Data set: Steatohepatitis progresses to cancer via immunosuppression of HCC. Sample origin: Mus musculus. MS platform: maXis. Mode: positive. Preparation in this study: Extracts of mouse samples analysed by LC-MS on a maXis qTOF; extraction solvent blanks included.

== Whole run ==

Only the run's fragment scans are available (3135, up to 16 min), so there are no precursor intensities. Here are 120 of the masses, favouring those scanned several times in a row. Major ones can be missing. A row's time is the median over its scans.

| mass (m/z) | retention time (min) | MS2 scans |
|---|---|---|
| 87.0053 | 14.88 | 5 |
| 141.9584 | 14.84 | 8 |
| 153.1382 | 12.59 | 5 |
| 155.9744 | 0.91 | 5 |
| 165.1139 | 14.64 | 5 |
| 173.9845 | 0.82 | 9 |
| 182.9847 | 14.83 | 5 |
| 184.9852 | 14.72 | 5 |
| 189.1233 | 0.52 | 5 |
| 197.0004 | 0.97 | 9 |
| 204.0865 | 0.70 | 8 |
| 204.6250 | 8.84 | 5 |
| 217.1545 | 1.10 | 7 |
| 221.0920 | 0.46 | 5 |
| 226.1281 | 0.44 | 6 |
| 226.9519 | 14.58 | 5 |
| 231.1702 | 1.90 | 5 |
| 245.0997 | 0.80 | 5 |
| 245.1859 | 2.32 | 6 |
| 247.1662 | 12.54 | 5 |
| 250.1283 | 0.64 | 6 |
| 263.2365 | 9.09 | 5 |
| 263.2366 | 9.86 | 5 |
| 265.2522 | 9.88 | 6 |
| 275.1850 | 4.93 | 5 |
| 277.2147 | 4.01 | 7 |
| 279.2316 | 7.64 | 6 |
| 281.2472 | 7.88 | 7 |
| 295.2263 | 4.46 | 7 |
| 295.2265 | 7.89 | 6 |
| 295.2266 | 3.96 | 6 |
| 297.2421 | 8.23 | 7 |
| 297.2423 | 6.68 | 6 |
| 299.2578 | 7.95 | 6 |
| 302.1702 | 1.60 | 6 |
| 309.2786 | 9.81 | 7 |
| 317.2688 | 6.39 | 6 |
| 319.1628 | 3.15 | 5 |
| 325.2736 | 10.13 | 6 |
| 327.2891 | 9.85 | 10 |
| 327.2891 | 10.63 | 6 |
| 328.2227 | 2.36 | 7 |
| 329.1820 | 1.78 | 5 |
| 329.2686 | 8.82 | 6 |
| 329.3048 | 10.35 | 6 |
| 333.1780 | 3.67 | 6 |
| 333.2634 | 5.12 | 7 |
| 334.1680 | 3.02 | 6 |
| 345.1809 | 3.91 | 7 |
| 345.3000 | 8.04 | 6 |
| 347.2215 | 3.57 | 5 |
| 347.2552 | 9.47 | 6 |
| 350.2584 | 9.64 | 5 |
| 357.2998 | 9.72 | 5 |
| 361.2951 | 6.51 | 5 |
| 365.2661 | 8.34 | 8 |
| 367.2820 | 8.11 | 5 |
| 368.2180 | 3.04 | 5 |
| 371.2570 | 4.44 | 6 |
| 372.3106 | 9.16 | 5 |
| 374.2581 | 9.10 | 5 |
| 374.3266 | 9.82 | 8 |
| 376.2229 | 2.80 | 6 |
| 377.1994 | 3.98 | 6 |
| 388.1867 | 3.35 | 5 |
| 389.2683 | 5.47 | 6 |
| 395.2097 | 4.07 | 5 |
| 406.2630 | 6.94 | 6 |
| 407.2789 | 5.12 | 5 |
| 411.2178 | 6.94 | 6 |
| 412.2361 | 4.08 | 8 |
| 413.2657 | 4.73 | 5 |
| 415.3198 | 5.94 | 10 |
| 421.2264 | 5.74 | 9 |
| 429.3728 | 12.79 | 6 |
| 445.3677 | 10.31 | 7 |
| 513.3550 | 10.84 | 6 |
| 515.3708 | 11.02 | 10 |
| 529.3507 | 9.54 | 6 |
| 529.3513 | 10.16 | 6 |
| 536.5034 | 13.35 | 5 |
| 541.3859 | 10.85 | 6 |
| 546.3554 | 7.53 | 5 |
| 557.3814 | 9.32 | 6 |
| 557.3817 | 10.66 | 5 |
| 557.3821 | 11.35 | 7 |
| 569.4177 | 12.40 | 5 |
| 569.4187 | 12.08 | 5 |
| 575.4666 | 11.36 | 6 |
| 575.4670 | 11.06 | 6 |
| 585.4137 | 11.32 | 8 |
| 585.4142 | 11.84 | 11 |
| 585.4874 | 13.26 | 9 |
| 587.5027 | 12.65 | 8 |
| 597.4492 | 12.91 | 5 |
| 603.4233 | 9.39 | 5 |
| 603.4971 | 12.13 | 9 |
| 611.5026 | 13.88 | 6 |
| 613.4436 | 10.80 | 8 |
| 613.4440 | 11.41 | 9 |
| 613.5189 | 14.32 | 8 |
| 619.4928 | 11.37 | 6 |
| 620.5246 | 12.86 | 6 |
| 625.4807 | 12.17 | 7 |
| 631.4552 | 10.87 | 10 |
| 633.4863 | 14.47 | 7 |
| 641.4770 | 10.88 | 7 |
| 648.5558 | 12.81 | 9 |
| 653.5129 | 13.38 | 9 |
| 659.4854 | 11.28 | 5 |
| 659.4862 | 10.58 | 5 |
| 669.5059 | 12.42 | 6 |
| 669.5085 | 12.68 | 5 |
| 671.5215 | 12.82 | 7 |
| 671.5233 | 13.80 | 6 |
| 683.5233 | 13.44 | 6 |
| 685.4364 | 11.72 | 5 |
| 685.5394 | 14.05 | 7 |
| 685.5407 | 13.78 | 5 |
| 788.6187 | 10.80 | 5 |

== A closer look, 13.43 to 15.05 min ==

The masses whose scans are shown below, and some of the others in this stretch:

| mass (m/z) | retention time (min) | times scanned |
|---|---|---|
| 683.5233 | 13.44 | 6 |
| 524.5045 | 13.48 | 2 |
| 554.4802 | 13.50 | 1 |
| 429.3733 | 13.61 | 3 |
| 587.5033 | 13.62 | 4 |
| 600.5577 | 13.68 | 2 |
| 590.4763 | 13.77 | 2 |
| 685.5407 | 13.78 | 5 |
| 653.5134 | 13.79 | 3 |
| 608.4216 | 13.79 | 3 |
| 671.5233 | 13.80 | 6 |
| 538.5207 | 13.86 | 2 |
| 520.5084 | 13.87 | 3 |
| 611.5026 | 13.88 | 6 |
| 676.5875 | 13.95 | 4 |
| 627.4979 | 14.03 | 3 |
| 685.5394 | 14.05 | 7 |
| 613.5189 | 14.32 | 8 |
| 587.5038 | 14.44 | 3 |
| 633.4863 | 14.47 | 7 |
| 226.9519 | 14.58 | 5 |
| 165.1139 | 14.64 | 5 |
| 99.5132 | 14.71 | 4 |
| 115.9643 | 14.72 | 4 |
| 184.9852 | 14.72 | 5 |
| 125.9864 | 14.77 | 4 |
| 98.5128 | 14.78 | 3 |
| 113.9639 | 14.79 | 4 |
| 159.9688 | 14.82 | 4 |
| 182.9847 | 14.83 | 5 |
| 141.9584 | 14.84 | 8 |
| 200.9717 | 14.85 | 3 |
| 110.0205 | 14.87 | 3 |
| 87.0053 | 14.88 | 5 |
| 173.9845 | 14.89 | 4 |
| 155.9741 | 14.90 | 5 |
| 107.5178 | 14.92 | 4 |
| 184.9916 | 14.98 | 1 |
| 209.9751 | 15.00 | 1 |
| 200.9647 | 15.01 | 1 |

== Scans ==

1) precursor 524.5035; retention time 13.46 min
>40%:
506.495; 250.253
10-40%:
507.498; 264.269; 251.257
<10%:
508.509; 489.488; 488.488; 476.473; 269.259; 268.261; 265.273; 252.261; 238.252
Likely formula C33H65NO3 ([M+H]+, ion C33H66NO3+). (p = 0.99). Likely class: Sphingolipids.
Peak formulas, by exact mass:
- m/z 506.495 C33H64NO2+ (loss of H2O)
- m/z 264.269 C18H34N+
- m/z 250.253 C17H32N+

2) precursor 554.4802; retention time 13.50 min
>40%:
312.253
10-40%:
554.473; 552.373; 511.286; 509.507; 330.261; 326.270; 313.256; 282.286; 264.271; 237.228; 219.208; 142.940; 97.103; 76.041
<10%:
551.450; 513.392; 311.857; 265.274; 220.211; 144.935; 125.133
Composition C33H64NO5+; not identified further. This scan alone may not settle the call.

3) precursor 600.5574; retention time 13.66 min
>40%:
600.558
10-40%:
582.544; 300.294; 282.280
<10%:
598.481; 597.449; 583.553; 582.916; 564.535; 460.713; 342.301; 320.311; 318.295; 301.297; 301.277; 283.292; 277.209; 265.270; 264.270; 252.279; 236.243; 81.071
Likely formula C36H73NO5 ([M+H]+, ion C36H74NO5+). (p = 0.80). Likely class: Sphingolipids.
Peak formulas, by exact mass:
- m/z 600.558 precursor
- m/z 582.544 C36H72NO4+ (loss of H2O)
- m/z 564.535 C36H70NO3+ (loss of 2 H2O)
- m/z 342.301 C20H40NO3+
- m/z 282.280 C18H36NO+
- m/z 264.270 C18H34N+
- m/z 81.071 C6H9+

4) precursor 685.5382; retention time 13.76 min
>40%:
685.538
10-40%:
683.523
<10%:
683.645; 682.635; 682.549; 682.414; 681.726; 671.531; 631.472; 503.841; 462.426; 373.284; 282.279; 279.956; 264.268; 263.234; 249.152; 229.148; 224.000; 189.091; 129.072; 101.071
Small ions: 101.071 C4H9N2O+.

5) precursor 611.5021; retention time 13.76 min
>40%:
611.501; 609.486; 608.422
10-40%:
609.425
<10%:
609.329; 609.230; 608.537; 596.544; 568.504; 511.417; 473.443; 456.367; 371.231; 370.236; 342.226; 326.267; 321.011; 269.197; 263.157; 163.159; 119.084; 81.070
Tentative composition C40H67O4+.

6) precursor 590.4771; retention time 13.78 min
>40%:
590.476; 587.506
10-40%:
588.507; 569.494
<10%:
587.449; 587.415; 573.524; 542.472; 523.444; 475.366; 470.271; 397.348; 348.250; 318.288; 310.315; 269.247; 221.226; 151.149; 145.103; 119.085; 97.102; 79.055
Tentative composition C36H64NO5+. This scan alone may not settle the call.

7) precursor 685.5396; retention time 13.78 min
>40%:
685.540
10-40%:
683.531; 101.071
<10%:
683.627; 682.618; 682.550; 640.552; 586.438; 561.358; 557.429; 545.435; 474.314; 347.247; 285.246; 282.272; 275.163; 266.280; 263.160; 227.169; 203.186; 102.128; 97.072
Small ions: 102.128 C6H16N+, 101.071 C4H9N2O+.

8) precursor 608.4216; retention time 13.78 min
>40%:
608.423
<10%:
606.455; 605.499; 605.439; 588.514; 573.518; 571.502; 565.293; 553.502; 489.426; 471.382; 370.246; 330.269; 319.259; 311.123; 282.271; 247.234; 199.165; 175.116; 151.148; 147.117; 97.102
Small ions: 151.148 C11H19+, 147.117 C11H15+, 97.102 C7H13+.

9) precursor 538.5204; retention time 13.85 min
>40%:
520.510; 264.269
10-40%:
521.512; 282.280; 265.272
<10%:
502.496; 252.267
The fragments point to ceramide: Cer 18:1;O2/16:0, C34H67NO3, [M+H]+.
Peak formulas, by exact mass:
- m/z 520.510 C34H66NO2+ (loss of H2O)
- m/z 502.496 C34H64NO+ (loss of 2 H2O)
- m/z 282.280 C18H36NO+
- m/z 264.269 C18H34N+

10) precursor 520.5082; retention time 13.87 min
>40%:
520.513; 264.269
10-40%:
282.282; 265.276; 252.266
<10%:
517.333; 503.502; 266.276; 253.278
Appears at about the same time as scan 9, and the two masses fit one molecule, C34H67NO3, as [M+H]+ there and [M+H-H2O]+ here. So this ion is probably C34H66NO2+.
Peak formulas, by exact mass:
- m/z 520.513 precursor
- m/z 264.269 C18H34N+

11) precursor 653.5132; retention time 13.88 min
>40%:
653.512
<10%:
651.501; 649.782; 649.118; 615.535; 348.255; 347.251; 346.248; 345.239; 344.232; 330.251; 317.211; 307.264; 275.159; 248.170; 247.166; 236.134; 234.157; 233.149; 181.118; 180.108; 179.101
Formula candidates: C34H73N2O7S+, score 0.09.

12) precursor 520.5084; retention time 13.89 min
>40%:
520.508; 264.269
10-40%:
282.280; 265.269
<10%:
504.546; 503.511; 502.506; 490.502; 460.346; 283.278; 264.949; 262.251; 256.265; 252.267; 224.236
Comes out with scan 9, and together they fit one molecule, C34H67NO3, as [M+H]+ there and [M+H-H2O]+ here. So this ion is probably C34H66NO2+.
Peak formulas, by exact mass:
- m/z 520.508 precursor
- m/z 282.280 C18H36NO+
- m/z 264.269 C18H34N+

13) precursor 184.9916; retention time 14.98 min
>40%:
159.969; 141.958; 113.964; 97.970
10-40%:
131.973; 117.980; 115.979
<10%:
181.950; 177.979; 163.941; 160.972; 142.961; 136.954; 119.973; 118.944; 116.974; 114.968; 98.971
Reads as inorganic or metal-containing ion. (p = 0.80)

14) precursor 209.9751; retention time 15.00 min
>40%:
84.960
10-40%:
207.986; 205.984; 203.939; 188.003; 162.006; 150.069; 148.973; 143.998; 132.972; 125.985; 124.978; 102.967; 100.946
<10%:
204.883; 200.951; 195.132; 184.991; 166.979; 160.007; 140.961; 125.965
Reads as inorganic or metal-containing ion. (p = 0.65)

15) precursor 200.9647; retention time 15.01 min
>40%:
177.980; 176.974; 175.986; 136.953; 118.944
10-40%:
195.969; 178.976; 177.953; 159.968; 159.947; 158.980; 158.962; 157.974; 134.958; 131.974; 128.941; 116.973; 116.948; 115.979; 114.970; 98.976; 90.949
Reads as inorganic or metal-containing ion. (p = 0.80)

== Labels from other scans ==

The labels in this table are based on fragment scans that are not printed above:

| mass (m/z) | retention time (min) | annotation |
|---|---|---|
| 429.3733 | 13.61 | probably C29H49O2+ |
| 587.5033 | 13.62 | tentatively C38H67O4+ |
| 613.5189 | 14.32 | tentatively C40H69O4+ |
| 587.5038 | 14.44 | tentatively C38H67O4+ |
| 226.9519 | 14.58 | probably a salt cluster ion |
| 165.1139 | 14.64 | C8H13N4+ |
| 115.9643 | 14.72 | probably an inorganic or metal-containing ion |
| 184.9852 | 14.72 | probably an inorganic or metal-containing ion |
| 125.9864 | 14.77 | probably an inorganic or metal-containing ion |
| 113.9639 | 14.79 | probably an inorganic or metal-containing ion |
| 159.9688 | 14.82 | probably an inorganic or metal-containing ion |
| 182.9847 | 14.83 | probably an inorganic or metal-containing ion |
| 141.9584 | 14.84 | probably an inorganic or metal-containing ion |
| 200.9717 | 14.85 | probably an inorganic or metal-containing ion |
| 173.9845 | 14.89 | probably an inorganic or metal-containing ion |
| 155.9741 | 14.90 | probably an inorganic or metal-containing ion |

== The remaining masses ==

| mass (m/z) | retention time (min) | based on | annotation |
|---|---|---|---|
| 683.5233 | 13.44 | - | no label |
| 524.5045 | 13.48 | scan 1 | probably C33H65NO3 [M+H]+ |
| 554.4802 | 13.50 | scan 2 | probably C33H64NO5+ |
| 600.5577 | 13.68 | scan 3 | probably C36H73NO5 [M+H]+ |
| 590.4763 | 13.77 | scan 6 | tentatively C36H64NO5+ |
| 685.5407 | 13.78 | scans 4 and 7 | no label |
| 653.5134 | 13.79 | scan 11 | no label |
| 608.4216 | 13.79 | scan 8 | no label |
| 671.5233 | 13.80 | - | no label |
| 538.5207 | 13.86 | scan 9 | Cer 18:1;O2/16:0, C34H67NO3 [M+H]+ |
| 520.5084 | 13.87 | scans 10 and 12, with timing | probably [M+H-H2O]+ of the molecule that gives 538.5207 (Cer 18:1;O2/16:0) |
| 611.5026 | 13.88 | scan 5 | tentatively C40H67O4+ |
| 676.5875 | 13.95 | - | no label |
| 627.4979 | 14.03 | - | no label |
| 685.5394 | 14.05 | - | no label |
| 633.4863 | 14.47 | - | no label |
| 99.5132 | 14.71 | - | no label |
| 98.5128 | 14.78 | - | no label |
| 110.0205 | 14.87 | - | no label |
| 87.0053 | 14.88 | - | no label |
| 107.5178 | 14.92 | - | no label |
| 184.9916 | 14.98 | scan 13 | probably an inorganic or metal-containing ion |
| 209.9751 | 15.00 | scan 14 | probably an inorganic or metal-containing ion |
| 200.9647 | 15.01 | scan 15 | probably an inorganic or metal-containing ion |

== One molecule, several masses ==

- At 13.86 min, 2 masses probably come from one molecule, Cer 18:1;O2/16:0 (C34H67NO3): 538.5207 [M+H]+ and 520.5084 [M+H-H2O]+.